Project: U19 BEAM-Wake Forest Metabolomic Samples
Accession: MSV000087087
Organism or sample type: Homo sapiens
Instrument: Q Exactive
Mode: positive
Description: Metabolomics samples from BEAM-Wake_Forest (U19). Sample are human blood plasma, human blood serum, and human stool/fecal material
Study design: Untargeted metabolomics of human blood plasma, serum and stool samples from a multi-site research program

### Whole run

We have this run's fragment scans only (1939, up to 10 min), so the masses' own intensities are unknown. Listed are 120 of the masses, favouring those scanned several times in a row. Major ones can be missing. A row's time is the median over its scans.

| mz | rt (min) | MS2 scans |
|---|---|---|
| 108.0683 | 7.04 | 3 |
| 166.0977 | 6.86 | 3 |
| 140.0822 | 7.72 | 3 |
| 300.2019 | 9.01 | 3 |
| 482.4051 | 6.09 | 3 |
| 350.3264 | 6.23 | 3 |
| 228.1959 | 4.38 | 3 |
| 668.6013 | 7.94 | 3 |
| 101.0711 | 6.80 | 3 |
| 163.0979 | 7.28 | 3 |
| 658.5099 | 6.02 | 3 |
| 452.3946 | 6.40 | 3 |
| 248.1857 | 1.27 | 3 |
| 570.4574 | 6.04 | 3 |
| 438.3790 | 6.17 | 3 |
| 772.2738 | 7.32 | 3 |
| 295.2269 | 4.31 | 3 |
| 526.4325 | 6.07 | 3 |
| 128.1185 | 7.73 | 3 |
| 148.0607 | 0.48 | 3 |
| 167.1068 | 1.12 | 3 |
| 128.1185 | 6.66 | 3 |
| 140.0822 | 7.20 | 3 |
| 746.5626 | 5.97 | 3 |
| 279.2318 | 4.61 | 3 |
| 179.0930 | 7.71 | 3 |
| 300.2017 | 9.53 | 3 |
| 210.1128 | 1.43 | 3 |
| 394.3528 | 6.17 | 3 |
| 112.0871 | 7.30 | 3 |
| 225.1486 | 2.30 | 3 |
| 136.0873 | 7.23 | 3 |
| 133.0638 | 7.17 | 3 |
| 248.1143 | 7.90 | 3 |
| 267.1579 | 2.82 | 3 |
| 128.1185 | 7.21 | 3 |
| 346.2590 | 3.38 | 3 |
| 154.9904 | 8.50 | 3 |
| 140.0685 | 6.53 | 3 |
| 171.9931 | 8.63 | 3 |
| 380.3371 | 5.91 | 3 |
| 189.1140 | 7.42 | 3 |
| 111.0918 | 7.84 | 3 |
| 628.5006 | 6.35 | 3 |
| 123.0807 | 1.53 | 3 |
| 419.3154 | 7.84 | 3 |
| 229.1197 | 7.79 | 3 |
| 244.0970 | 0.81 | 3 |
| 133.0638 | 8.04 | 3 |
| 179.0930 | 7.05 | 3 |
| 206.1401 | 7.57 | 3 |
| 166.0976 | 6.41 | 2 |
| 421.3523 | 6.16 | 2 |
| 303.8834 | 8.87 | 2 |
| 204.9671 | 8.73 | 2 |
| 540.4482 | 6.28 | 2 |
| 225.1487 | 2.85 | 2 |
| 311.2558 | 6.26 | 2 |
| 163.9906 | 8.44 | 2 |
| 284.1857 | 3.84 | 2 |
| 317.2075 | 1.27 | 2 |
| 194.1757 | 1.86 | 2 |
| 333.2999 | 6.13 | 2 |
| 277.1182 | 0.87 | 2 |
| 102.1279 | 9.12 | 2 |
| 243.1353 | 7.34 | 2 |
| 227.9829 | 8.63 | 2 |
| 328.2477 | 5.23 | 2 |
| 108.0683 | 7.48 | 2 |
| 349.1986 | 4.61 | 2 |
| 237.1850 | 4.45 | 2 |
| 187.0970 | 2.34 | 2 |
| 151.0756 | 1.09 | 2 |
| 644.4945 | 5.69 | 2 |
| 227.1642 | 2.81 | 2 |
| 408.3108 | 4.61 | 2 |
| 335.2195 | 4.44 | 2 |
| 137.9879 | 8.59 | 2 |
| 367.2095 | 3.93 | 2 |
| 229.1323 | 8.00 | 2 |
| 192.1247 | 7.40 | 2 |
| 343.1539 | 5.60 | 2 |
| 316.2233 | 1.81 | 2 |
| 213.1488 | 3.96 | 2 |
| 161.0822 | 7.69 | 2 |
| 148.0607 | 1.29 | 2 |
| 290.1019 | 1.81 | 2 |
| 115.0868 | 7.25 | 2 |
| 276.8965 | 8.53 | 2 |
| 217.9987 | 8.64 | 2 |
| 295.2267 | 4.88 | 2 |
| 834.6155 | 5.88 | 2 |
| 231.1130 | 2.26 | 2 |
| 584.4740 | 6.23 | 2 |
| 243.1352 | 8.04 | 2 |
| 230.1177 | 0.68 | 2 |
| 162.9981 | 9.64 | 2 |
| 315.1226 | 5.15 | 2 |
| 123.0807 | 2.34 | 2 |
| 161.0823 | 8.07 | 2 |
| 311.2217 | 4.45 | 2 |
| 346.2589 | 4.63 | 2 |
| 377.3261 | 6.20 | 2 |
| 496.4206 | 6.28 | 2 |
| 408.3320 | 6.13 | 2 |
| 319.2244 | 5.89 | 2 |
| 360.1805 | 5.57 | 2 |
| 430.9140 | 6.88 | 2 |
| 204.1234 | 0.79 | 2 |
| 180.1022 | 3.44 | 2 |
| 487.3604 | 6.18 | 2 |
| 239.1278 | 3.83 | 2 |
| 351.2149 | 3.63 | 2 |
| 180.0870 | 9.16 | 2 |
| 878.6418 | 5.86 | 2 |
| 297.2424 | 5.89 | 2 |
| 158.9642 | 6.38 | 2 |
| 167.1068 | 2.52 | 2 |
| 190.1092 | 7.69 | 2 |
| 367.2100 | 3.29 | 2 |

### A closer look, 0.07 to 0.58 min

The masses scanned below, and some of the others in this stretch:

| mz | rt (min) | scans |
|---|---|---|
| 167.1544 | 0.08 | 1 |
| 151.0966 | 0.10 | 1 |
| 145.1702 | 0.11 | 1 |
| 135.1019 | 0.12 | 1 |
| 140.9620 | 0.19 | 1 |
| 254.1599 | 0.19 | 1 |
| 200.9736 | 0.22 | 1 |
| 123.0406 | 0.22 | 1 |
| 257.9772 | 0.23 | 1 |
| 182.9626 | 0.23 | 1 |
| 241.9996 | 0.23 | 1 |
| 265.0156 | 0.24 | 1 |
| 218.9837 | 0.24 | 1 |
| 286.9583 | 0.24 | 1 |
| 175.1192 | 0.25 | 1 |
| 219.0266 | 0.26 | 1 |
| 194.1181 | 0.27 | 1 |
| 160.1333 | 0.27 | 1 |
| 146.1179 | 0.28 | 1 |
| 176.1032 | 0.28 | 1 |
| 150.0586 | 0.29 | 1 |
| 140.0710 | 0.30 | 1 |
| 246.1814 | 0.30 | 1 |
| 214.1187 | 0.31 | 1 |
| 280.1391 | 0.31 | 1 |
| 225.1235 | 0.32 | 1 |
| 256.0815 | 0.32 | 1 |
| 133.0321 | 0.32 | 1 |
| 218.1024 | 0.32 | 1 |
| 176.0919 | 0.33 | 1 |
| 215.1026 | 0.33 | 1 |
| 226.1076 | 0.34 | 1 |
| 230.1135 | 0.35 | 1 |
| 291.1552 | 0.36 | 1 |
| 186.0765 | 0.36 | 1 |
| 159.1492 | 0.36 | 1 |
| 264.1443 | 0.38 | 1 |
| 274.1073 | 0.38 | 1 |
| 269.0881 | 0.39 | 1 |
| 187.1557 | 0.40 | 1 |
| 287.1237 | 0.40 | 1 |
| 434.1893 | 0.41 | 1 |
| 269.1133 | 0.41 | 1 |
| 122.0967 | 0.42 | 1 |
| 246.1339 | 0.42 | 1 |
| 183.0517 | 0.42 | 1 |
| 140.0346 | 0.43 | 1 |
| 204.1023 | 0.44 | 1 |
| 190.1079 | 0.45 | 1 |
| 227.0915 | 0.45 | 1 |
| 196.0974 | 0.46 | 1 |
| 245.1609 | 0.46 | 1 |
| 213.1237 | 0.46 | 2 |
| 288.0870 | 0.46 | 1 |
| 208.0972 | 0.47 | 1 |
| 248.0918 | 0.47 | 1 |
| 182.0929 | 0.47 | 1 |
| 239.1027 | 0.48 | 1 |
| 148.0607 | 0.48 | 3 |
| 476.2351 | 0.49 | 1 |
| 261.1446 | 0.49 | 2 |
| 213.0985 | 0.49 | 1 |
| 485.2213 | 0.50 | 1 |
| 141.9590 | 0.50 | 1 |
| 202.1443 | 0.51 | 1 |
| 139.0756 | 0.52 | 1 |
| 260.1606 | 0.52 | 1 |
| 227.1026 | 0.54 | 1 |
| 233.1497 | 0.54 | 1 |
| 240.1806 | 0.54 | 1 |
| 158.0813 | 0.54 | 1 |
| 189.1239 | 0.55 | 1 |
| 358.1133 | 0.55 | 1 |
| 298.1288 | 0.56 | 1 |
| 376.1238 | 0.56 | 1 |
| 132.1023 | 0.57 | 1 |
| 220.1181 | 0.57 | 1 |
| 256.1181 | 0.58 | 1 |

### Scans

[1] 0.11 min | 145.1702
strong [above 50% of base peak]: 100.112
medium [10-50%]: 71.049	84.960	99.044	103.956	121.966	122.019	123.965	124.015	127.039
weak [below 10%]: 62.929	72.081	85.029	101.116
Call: Ion C8H21N2+, likely [M+H]+ of C8H20N2; structure open. Some main peaks are unassigned, so the spectrum may be mixed.

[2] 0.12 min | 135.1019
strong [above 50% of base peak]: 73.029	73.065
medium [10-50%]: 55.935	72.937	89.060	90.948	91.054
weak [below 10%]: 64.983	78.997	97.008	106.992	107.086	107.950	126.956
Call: Ion C6H15O3+, likely [M+H]+ of C6H14O3; structure open. Confidence 0.93. Likely class: Organooxygen compounds.
Fragment ions:
73.029 C3H5O2+
73.065 C4H9O+ (C2H6O2 lost)
89.060 C4H9O2+ (C2H6O lost)

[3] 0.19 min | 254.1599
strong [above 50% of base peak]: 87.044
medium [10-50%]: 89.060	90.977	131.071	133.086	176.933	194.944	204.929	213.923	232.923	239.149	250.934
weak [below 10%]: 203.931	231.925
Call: Ion C10H24NO6+, likely [M+NH4]+ of C10H20O6; structure open. Confidence 0.98.
Fragment ions:
87.044 C4H7O2+
89.060 C4H9O2+
131.071 C6H11O3+
133.086 C6H13O3+

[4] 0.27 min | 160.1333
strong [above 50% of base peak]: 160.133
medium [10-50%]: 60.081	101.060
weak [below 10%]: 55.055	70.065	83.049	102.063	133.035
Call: Composition C8H18NO2+; not identified further. Confidence 1.00.
Fragment ions:
55.055 C4H7+
60.081 C3H10N+
70.065 C4H8N+ (C4H10O2 lost)
83.049 C5H7O+
101.060 C5H9O2+ (C3H9N lost)
160.133 precursor

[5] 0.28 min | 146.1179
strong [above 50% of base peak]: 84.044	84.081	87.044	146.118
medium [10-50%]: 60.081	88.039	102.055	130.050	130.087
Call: Composition C7H16NO2+; not identified further. Confidence 1.00.
Fragment ions:
60.081 C3H10N+ (C4H6O2 lost)
84.044 C4H6NO+
84.081 C5H10N+ (C2H6O2 lost)
87.044 C4H7O2+ (C3H9N lost)
88.039 C3H6NO2+ (C4H10 lost)
102.055 C4H8NO2+ (C3H8 lost)
130.087 C6H12NO2+ (CH4 lost)
146.118 precursor

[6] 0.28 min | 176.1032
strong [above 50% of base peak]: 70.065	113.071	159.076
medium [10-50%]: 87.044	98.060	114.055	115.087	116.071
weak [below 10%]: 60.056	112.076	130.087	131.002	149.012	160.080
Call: Putatively Citrulline (C6H13N3O3, [M+H]+): NC(=O)NCCCC(N)C(=O)O.
Fragment ions:
70.065 C4H8N+
113.071 C5H9N2O+ (CH5NO2 lost)
114.055 C5H8NO2+ (CH6N2O lost)
115.087 C5H11N2O+ (CH3NO2 lost)
116.071 C5H10NO2+ (*CCCC(N)C(=O)O)
159.076 C6H11N2O3+ (NH3 lost)

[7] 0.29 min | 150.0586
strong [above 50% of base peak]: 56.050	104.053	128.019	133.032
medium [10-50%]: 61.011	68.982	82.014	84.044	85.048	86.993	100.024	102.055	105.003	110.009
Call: C5H11NO2S, seen as [M+H]+; assigned to Methionine, CSCCC(N)C(=O)O. Confidence 0.91.
Fragment ions:
56.050 C3H6N+ (C2H6O2S lost)
61.011 C2H5S+ (C3H7NO2 lost)
84.044 C4H6NO+
102.055 C4H8NO2+ (CH4S lost)
104.053 C4H10NS+ (CH2O2 lost)
133.032 C5H9O2S+ (NH3 lost)
Possible structures for C5H11NO2S [M+H]+ (probability):
91% Methionine, CSCCC(N)C(=O)O
9% not listed

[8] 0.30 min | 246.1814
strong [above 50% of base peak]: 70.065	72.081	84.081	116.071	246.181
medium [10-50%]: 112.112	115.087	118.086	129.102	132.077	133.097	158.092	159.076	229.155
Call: Ion C11H24N3O3+, likely [M+H]+ of C11H23N3O3; structure open. Confidence 0.94. Likely class: Carboxylic acids and derivatives.
Fragment ions:
70.065 C4H8N+
72.081 C4H10N+
84.081 C5H10N+
112.112 C7H14N+
115.087 C5H11N2O+
116.071 C5H10NO2+
118.086 C5H12NO2+
129.102 C6H13N2O+
132.077 C4H10N3O2+
133.097 C5H13N2O2+
158.092 C6H12N3O2+ (C5H12O lost)
159.076 C6H11N2O3+ (C5H13N lost)
229.155 C11H21N2O3+ (NH3 lost)
246.181 precursor
Possible structures for C11H23N3O3 [M+H]+ (probability):
45% N8-succinylspermidine, NCCCNCCCCNC(=O)CCC(=O)O
55% not listed

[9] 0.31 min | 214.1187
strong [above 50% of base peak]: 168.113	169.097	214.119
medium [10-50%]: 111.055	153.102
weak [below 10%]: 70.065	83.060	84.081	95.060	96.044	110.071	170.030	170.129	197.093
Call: Ion C9H16N3O3+, likely [M+H]+ of C9H15N3O3; structure open. Confidence 0.96.
Fragment ions:
70.065 C4H8N+
83.060 C4H7N2+
84.081 C5H10N+
95.060 C5H7N2+
96.044 C5H6NO+
110.071 C5H8N3+
111.055 C5H7N2O+
153.102 C8H13N2O+ (CH3NO2 lost)
168.113 C8H14N3O+ (CH2O2 lost)
169.097 C8H13N2O2+ (CH3NO lost)
170.129 C8H16N3O+ (CO2 lost)
197.093 C9H13N2O3+ (NH3 lost)
214.119 precursor
Possible structures for C9H15N3O3 [M+H]+ (probability):
14% 2-amino-3-[1-(2-hydroxypropyl)imidazol-4-yl]propanoic acid, CC(O)Cn1cnc(CC(N)C(=O)O)c1
4% 2-amino-3-[3-(2-hydroxypropyl)imidazol-4-yl]propanoic acid, CC(O)Cn1cncc1CC(N)C(=O)O
82% not listed

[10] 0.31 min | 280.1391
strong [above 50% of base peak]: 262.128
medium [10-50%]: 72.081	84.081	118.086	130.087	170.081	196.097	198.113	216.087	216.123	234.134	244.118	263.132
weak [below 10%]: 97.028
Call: Ion C11H22NO7+, likely [M+H]+ of C11H21NO7; structure open. Confidence 0.97.
Fragment ions:
72.081 C4H10N+
84.081 C5H10N+
97.028 C5H5O2+
118.086 C5H12NO2+
130.087 C6H12NO2+
170.081 C8H12NO3+
196.097 C10H14NO3+
198.113 C10H16NO3+
216.087 C9H14NO5+
216.123 C10H18NO4+ (CH2O2 + H2O lost)
234.134 C10H20NO5+ (CH2O2 lost)
244.118 C11H18NO5+ (2 H2O lost)
262.128 C11H20NO6+ (H2O lost)
Possible structures for C11H21NO7 [M+H]+ (probability):
14% CC(C)C(NCC(=O)C(O)C(O)C(O)CO)C(=O)O
11% N-(1-Deoxy-1-fructosyl)valine, CC(C)C(NCC1(O)OC(CO)C(O)C1O)C(=O)O
9% N-(1-deoxy-fructopyranos-1-yl)-valine betaine, CC(C)C(NCC1(O)OCC(O)C(O)C1O)C(=O)O
66% not listed

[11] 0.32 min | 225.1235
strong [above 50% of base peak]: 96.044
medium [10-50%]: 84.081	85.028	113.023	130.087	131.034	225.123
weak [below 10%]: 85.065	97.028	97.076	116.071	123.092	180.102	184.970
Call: Composition C11H17N2O3+; not identified further. Confidence 0.99.
Fragment ions:
84.081 C5H10N+
85.028 C4H5O2+
85.065 C5H9O+
96.044 C5H6NO+
97.028 C5H5O2+
97.076 C5H9N2+
113.023 C5H5O3+
116.071 C5H10NO2+
123.092 C7H11N2+
130.087 C6H12NO2+ (C5H5NO lost)
180.102 C10H14NO2+ (CH3NO lost)
225.123 precursor

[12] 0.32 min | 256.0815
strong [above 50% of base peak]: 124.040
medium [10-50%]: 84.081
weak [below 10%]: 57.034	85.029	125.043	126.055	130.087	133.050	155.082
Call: Composition C11H14NO6+; not identified further. Confidence 0.99.
Fragment ions:
57.034 C3H5O+
84.081 C5H10N+
85.029 C4H5O2+
124.040 C6H6NO2+
126.055 C6H8NO2+
133.050 C5H9O4+

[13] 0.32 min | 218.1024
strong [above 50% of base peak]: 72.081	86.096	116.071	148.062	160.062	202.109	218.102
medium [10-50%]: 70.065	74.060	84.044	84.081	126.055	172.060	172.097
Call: Ion C9H16NO5+, likely [M+H]+ of C9H15NO5; structure open. Confidence 0.81.
Fragment ions:
70.065 C4H8N+
72.081 C4H10N+
74.060 C3H8NO+
84.044 C4H6NO+
84.081 C5H10N+
86.096 C5H12N+
116.071 C5H10NO2+
126.055 C6H8NO2+ (C3H8O3 lost)
160.062 C6H10NO4+ (C3H6O lost)
172.060 C7H10NO4+ (C2H6O lost)
172.097 C8H14NO3+ (CH2O2 lost)
218.102 precursor

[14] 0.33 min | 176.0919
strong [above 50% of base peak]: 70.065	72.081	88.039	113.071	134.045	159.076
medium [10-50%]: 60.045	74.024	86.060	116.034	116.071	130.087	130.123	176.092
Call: Composition C7H14NO4+; not identified further. Confidence 1.00. Likely class: Carboxylic acids and derivatives.
Fragment ions:
60.045 C2H6NO+
70.065 C4H8N+
72.081 C4H10N+
74.024 C2H4NO2+
86.060 C4H8NO+ (C3H6O3 lost)
88.039 C3H6NO2+ (C4H8O2 lost)
116.034 C4H6NO3+ (C3H8O lost)
116.071 C5H10NO2+ (C2H4O2 lost)
130.087 C6H12NO2+ (CH2O2 lost)
134.045 C4H8NO4+ (C3H6 lost)
176.092 precursor

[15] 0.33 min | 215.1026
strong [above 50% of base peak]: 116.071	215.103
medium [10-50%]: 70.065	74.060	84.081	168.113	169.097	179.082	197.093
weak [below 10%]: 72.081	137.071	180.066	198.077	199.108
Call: Ion C9H15N2O4+, likely [M+H]+ of C9H14N2O4; structure open. Confidence 0.86.
Fragment ions:
70.065 C4H8N+
72.081 C4H10N+
74.060 C3H8NO+
84.081 C5H10N+
116.071 C5H10NO2+ (C4H5NO2 lost)
137.071 C7H9N2O+ (C2H6O3 lost)
169.097 C8H13N2O2+ (CH2O2 lost)
179.082 C9H11N2O2+ (2 H2O lost)
180.066 C9H10NO3+ (H2O + NH3 lost)
197.093 C9H13N2O3+ (H2O lost)
198.077 C9H12NO4+ (NH3 lost)
215.103 precursor

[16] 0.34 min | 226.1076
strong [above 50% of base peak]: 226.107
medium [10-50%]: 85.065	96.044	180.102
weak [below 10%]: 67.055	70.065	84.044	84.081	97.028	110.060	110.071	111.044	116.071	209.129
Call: Composition C11H16NO4+; not identified further. Confidence 0.99.
Fragment ions:
67.055 C5H7+
70.065 C4H8N+
84.044 C4H6NO+
84.081 C5H10N+
85.065 C5H9O+
96.044 C5H6NO+
97.028 C5H5O2+
110.060 C6H8NO+
111.044 C6H7O2+
116.071 C5H10NO2+
180.102 C10H14NO2+ (CH2O2 lost)
226.107 precursor
Possible structures for C11H15NO4 [M+H]+ (probability):
11% O=C(O)C1CCCN1Cc1ccc(CO)o1
89% not listed

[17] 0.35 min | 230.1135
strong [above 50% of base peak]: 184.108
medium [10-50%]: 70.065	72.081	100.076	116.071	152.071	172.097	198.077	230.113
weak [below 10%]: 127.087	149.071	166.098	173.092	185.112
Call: Ion C9H16N3O4+, likely [M+H]+ of C9H15N3O4; structure open. Confidence 0.95.
Fragment ions:
70.065 C4H8N+
72.081 C4H10N+
100.076 C5H10NO+
116.071 C5H10NO2+
127.087 C6H11N2O+
149.071 C8H9N2O+
152.071 C8H10NO2+ (CH6N2O2 lost)
166.098 C8H12N3O+ (CH2O2 + H2O lost)
172.097 C8H14NO3+ (CH2N2O lost)
173.092 C7H13N2O3+ (C2H3NO lost)
184.108 C8H14N3O2+ (CH2O2 lost)
230.113 precursor

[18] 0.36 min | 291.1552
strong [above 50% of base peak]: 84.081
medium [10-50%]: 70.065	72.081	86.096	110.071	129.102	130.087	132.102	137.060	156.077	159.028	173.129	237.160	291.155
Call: Ion C12H23N2O6+, likely [M+H]+ of C12H22N2O6; structure open. Confidence 0.98.
Fragment ions:
70.065 C4H8N+
72.081 C4H10N+
84.081 C5H10N+
86.096 C5H12N+
129.102 C6H13N2O+
130.087 C6H12NO2+
132.102 C6H14NO2+
137.060 C8H9O2+
173.129 C8H17N2O2+
291.155 precursor
Possible structures for C12H22N2O6 [M+H]+ (probability):
17% CC(O)(CC(=O)O)CC(=O)NC(CCCCN)C(=O)O
6% CC(O)(CC(=O)O)CC(=O)NCCCCC(N)C(=O)O (in silico)
77% not listed

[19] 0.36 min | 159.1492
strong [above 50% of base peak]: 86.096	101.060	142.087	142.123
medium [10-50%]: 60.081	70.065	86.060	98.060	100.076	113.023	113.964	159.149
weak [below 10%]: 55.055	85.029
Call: Ion C8H19N2O+, likely [M+H]+ of C8H18N2O; structure open. Confidence 0.80.
Fragment ions:
55.055 C4H7+
60.081 C3H10N+ (C5H9NO lost)
70.065 C4H8N+ (C4H11NO lost)
86.060 C4H8NO+ (C4H11N lost)
86.096 C5H12N+ (C3H7NO lost)
100.076 C5H10NO+ (C3H9N lost)
142.123 C8H16NO+ (NH3 lost)
159.149 precursor
Possible structures for C8H18N2O [M+H]+ (probability):
22% C3:0 Cadaverine, CCC(=O)NCCCCCN
78% not listed

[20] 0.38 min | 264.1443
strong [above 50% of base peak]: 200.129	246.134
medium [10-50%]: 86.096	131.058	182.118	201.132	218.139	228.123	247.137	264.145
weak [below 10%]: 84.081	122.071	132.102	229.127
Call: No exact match. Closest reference: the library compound, CC(C)(C)C(N)C(=O)OCC(=O)C(O)C(O)C(O)CO ([M+H]+ 294.1547), shifted by -30.0106 (-CH2O). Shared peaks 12, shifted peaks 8. Ion C11H22NO6+, neutral C11H21NO6. Treat the relationship as a lead only.
Fragment ions:
84.081 C5H10N+
86.096 C5H12N+
132.102 C6H14NO2+
182.118 C10H16NO2+
200.129 C10H18NO3+ (CH2O2 + H2O lost)
218.139 C10H20NO4+ (CH2O2 lost)
228.123 C11H18NO4+ (2 H2O lost)
246.134 C11H20NO5+ (H2O lost)
264.145 precursor

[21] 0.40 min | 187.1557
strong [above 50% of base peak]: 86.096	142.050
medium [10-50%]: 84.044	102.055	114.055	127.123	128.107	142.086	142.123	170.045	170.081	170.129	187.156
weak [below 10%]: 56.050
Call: Composition C8H19N4O+; not identified further.

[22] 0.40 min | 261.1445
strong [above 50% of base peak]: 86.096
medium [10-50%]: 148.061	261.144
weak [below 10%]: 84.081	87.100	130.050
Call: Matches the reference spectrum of Leu-Glu. Formula C11H20N2O5, ion [M+H]+, structure CC(C)CC(N)C(=O)NC(CCC(=O)O)C(=O)O. No standard was run, so an isomer is possible.
Fragment ions:
84.081 C5H10N+
86.096 C5H12N+
130.050 C5H8NO3+
148.061 C5H10NO4+
261.144 precursor

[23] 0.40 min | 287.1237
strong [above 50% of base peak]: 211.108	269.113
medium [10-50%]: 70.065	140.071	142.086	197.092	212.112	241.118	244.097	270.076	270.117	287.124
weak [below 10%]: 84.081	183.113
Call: Ion C12H19N2O6+, likely [M+H]+ of C12H18N2O6; structure open. Confidence 0.81.
Fragment ions:
70.065 C4H8N+
84.081 C5H10N+
140.071 C7H10NO2+
142.086 C7H12NO2+
183.113 C9H15N2O2+
197.092 C9H13N2O3+ (C3H6O3 lost)
211.108 C10H15N2O3+ (C2H4O3 lost)
241.118 C11H17N2O4+ (CH2O2 lost)
269.113 C12H17N2O5+ (H2O lost)
287.124 precursor

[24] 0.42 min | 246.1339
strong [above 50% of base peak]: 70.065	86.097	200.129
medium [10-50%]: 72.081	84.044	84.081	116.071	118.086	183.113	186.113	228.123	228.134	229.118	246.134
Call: Composition C11H20NO5+; not identified further. Confidence 0.95. Likely class: Carboxylic acids and derivatives.
Fragment ions:
70.065 C4H8N+
72.081 C4H10N+
84.044 C4H6NO+
84.081 C5H10N+
86.097 C5H12N+
116.071 C5H10NO2+
118.086 C5H12NO2+
186.113 C9H16NO3+ (C2H4O2 lost)
200.129 C10H18NO3+ (CH2O2 lost)
228.123 C11H18NO4+ (H2O lost)
246.134 precursor

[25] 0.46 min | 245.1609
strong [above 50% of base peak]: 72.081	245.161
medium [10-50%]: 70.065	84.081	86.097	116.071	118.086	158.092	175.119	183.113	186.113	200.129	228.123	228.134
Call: Tentatively C4:0 N-Acyl Arginine, CCCC(=O)NC(CCCNC(=N)N)C(=O)O or a related isomer (C10H20N4O3, [M+H]+). The candidate was generated in silico. Confidence 0.72. Likely class: Carboxylic acids and derivatives.
Fragment ions:
70.065 C4H8N+
72.081 C4H10N+
84.081 C5H10N+
86.097 C5H12N+
116.071 C5H10NO2+
118.086 C5H12NO2+
158.092 C6H12N3O2+ (C4H9NO lost)
175.119 C6H15N4O2+ (C4H6O lost)
183.113 C9H15N2O2+ (CH6N2O lost)
186.113 C9H16NO3+ (CH5N3 lost)
228.134 C10H18N3O3+ (NH3 lost)
245.161 precursor

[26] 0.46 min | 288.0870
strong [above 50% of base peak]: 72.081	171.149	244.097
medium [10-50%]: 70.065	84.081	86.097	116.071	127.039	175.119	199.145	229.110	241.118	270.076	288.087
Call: Tentative composition C15H14NO5+. This scan alone may not settle the call.

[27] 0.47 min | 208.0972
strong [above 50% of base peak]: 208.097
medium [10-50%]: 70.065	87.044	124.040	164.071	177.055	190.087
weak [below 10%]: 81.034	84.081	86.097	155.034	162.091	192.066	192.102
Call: Composition C11H14NO3+; not identified further. Confidence 0.99.
Fragment ions:
70.065 C4H8N+
81.034 C5H5O+
84.081 C5H10N+
87.044 C4H7O2+
124.040 C6H6NO2+ (C5H8O lost)
162.091 C10H12NO+ (CH2O2 lost)
164.071 C9H10NO2+ (C2H4O lost)
177.055 C10H9O3+ (CH5N lost)
190.087 C11H12NO2+ (H2O lost)
192.066 C10H10NO3+ (CH4 lost)
208.097 precursor

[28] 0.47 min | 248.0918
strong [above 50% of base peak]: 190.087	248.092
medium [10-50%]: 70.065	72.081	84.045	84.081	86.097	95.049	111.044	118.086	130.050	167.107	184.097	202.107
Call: Ion C13H14NO4+, likely [M+H]+ of C13H13NO4; structure open. Confidence 0.72.
Fragment ions:
70.065 C4H8N+
84.045 C4H6NO+
84.081 C5H10N+
95.049 C6H7O+
111.044 C6H7O2+
130.050 C5H8NO3+
190.087 C11H12NO2+ (C2H2O2 lost)
248.092 precursor

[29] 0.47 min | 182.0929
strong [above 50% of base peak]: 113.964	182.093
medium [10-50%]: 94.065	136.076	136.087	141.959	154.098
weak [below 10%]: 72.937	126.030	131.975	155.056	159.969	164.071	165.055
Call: Tentative composition C8H12N3O2+. This ion alone may not settle the call.

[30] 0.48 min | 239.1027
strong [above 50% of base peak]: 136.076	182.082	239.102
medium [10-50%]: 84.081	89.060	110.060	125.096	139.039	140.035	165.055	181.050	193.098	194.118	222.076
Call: Tentatively Gly-Tyr, NCC(=O)NC(Cc1ccc(O)cc1)C(=O)O or a related isomer (C11H14N2O4, [M+H]+). Confidence 0.62. Likely class: Carboxylic acids and derivatives.
Fragment ions:
84.081 C5H10N+
89.060 C4H9O2+
110.060 C6H8NO+
125.096 C8H13O+
136.076 C8H10NO+
139.039 C7H7O3+
140.035 C6H6NO3+ (C5H9NO lost)
165.055 C9H9O3+ (C2H6N2O lost)
181.050 C9H9O4+ (C2H6N2 lost)
182.082 C9H12NO3+ (C2H3NO lost)
193.098 C10H13N2O2+ (CH2O2 lost)
222.076 C11H12NO4+ (NH3 lost)
239.102 precursor

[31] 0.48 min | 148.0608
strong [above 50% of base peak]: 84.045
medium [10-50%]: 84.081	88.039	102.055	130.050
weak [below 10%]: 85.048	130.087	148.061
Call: glutamic acid, C5H9NO4, [M+H]+, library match (level 2). SMILES C(CC(N)C(=O)O)C(=O)O.
Fragment ions:
84.045 C4H6NO+ (CH2O2 + H2O lost)
102.055 C4H8NO2+ (CH2O2 lost)
130.050 C5H8NO3+ (H2O lost)
148.061 precursor

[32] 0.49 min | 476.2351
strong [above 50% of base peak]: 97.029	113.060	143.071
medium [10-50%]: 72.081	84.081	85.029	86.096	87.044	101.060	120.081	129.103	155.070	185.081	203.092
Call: Composition C18H38NO13+; not identified further. Confidence 0.92.
Fragment ions:
85.029 C4H5O2+
87.044 C4H7O2+
97.029 C5H5O2+
101.060 C5H9O2+
113.060 C6H9O2+
143.071 C7H11O3+
155.070 C8H11O3+
185.081 C9H13O4+
203.092 C9H15O5+

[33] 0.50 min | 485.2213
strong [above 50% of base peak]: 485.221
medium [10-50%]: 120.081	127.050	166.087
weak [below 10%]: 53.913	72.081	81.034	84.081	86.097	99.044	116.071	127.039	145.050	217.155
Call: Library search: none. Formula candidates: C25H33N4O4S+ 0.13. By mass alone: 166.087 C9H12NO2+, 145.050 C6H9O4+, 127.050 C5H7N2O2+, 127.039 C6H7O3+, 120.081 C8H10N+, 116.071 C5H10NO2+, 99.044 C5H7O2+, 86.097 C5H12N+, 84.081 C5H10N+, 81.034 C5H5O+, 72.081 C4H10N+.

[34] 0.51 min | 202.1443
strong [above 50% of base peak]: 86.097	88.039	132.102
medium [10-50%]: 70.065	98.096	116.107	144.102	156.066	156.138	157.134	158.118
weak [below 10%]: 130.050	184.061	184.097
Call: Ion C10H20NO3+, likely [M+H]+ of C10H19NO3; structure open. Confidence 0.96.
Fragment ions:
70.065 C4H8N+
86.097 C5H12N+
88.039 C3H6NO2+
98.096 C6H12N+
116.107 C6H14NO+ (C4H6O2 lost)
130.050 C5H8NO3+ (C5H12 lost)
132.102 C6H14NO2+ (C4H6O lost)
144.102 C7H14NO2+ (C3H6O lost)
156.138 C9H18NO+ (CH2O2 lost)
158.118 C8H16NO2+ (C2H4O lost)
Possible structures for C10H19NO3 [M+H]+ (probability):
11% 3-methyl-2-(2-methylpropanoylamino)pentanoic acid, CCC(C)C(NC(=O)C(C)C)C(=O)O
9% CC(=O)CCNC(CC(C)C)C(=O)O (in silico)
8% C4:0 N-Acyl Leucine, CCCC(=O)NC(CC(C)C)C(=O)O
4% N-butyryl-isoleucine, CCCC(=O)NC(C(=O)O)C(C)CC
68% not listed

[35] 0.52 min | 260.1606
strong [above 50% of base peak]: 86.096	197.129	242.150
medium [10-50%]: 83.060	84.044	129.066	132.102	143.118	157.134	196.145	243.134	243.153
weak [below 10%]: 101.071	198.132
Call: Ion C11H22N3O4+, likely [M+H]+ of C11H21N3O4; structure open. Confidence 1.00.
Fragment ions:
83.060 C4H7N2+
84.044 C4H6NO+
86.096 C5H12N+
101.071 C4H9N2O+
129.066 C5H9N2O2+
132.102 C6H14NO2+
143.118 C7H15N2O+
157.134 C8H17N2O+
196.145 C10H18N3O+ (CH2O2 + H2O lost)
197.129 C10H17N2O2+ (CH5NO2 lost)
242.150 C11H20N3O3+ (H2O lost)
243.134 C11H19N2O4+ (NH3 lost)
Possible structures for C11H21N3O4 [M+H]+ (probability):
10% Gln-Ile, CCC(C)C(NC(=O)C(N)CCC(N)=O)C(=O)O
6% Gln-Leu, CC(C)CC(NC(=O)C(N)CCC(N)=O)C(=O)O
84% not listed

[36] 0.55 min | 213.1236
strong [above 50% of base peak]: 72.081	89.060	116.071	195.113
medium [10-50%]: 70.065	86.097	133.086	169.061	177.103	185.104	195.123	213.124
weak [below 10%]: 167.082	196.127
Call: Ion C10H17N2O3+, likely [M+H]+ of C10H16N2O3; structure open. Confidence 0.94.
Fragment ions:
70.065 C4H8N+
72.081 C4H10N+
86.097 C5H12N+
89.060 C4H9O2+
116.071 C5H10NO2+ (C5H7NO lost)
133.086 C6H13O3+ (C4H4N2 lost)
167.082 C8H11N2O2+ (C2H6O lost)
169.061 C7H9N2O3+ (C3H8 lost)
177.103 C10H13N2O+ (2 H2O lost)
195.113 C10H15N2O2+ (H2O lost)
213.124 precursor
Possible structures for C10H16N2O3 [M+H]+ (probability):
16% OCCc1cnc(CCO)c(CCO)n1 (in silico)
84% not listed

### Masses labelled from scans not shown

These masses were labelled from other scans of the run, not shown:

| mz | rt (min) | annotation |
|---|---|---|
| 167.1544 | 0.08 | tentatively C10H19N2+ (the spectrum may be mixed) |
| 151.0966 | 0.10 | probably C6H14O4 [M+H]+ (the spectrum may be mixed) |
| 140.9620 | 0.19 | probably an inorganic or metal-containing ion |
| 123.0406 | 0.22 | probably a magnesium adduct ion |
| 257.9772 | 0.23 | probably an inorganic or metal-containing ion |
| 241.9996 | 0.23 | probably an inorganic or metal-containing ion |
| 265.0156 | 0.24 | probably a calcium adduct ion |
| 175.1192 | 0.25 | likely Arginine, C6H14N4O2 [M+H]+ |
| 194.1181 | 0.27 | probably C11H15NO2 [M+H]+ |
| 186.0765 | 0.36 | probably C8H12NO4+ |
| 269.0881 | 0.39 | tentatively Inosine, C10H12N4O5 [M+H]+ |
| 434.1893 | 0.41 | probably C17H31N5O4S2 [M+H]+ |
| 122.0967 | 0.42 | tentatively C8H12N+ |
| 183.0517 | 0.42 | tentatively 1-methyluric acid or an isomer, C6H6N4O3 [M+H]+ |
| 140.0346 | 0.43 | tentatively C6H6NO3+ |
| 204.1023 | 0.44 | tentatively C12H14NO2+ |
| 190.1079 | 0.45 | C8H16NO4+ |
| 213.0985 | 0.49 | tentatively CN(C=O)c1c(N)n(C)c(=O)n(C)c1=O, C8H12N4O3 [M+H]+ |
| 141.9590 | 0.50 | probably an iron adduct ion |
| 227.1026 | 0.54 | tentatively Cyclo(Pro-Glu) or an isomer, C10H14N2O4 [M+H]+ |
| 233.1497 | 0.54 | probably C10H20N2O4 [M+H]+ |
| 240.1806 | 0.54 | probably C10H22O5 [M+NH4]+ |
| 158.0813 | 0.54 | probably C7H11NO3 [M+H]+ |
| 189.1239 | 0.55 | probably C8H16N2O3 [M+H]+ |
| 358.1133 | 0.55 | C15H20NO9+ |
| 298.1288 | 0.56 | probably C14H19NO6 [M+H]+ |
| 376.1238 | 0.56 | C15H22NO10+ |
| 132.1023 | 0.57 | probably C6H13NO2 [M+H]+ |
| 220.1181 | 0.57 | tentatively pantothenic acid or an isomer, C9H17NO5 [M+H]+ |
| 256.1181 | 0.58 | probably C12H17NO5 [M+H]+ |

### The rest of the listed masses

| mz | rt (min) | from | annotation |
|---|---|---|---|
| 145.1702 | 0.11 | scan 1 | probably C8H20N2 [M+H]+ (the spectrum may be mixed) |
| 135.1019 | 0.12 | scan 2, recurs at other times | probably C6H14O3 [M+H]+ (perhaps background, or a peak's tail) |
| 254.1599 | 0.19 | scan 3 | probably C10H20O6 [M+NH4]+ |
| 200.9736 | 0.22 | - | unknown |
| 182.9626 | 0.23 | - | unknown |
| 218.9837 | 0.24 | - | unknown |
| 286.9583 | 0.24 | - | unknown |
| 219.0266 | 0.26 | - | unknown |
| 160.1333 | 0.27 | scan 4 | C8H18NO2+ |
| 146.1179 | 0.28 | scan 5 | C7H16NO2+ |
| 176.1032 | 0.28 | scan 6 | putatively Citrulline, C6H13N3O3 [M+H]+ |
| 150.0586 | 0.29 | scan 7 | Methionine, C5H11NO2S [M+H]+ |
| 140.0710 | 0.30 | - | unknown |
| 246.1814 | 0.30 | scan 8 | probably C11H23N3O3 [M+H]+ |
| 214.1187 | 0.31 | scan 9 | probably C9H15N3O3 [M+H]+ |
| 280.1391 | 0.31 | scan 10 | probably C11H21NO7 [M+H]+ |
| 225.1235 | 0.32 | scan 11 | C11H17N2O3+ |
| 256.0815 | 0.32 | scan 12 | C11H14NO6+ |
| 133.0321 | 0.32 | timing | probably [M+H-NH3]+ of the molecule that gives 150.0586 (Methionine) |
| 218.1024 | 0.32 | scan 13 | probably C9H15NO5 [M+H]+ |
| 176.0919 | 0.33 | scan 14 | C7H14NO4+ |
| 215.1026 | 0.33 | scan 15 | probably C9H14N2O4 [M+H]+ |
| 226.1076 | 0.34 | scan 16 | C11H16NO4+ |
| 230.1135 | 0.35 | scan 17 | probably C9H15N3O4 [M+H]+ |
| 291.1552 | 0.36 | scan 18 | probably C12H22N2O6 [M+H]+ |
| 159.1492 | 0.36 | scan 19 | probably C8H18N2O [M+H]+ |
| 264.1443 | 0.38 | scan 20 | probably C11H21NO6 [M+H]+ |
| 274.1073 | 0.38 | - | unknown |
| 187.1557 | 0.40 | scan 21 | probably C8H19N4O+ |
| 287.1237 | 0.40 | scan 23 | probably C12H18N2O6 [M+H]+ |
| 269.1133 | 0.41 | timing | probably [M+H-H2O]+ of the molecule that gives 287.1237 (C12H18N2O6) |
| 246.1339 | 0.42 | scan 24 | C11H20NO5+ |
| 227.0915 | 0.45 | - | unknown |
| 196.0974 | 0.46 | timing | probably [M+H-NH3]+ of the molecule that gives 213.1237 (C10H16N2O3) |
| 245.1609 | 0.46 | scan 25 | tentatively C4:0 N-Acyl Arginine or an isomer, C10H20N4O3 [M+H]+ |
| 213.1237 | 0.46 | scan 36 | probably C10H16N2O3 [M+H]+ |
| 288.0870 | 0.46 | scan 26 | tentatively C15H14NO5+ |
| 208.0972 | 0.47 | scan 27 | C11H14NO3+ |
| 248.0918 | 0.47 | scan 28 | probably C13H13NO4 [M+H]+ |
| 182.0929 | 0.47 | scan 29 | tentatively C8H12N3O2+ |
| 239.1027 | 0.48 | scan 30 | tentatively Gly-Tyr or an isomer, C11H14N2O4 [M+H]+ |
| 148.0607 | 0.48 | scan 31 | putatively glutamic acid, C5H9NO4 [M+H]+ |
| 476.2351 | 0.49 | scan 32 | C18H38NO13+ |
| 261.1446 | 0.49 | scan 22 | putatively Leu-Glu or an isomer, C11H20N2O5 [M+H]+ |
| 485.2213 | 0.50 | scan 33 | unknown |
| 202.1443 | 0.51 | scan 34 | probably C10H19NO3 [M+H]+ |
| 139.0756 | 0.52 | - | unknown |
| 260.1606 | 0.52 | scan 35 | probably C11H21N3O4 [M+H]+ |

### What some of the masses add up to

- At 0.29 min, 2 masses probably come from one molecule, Methionine (C5H11NO2S): 150.0586 [M+H]+ and 133.0321 [M+H-NH3]+.
- At 0.40 min, 2 masses probably come from one molecule, C12H18N2O6: 287.1237 [M+H]+ and 269.1133 [M+H-H2O]+.
- At 0.46 min, 2 masses probably come from one molecule, C10H16N2O3: 213.1237 [M+H]+ and 196.0974 [M+H-NH3]+.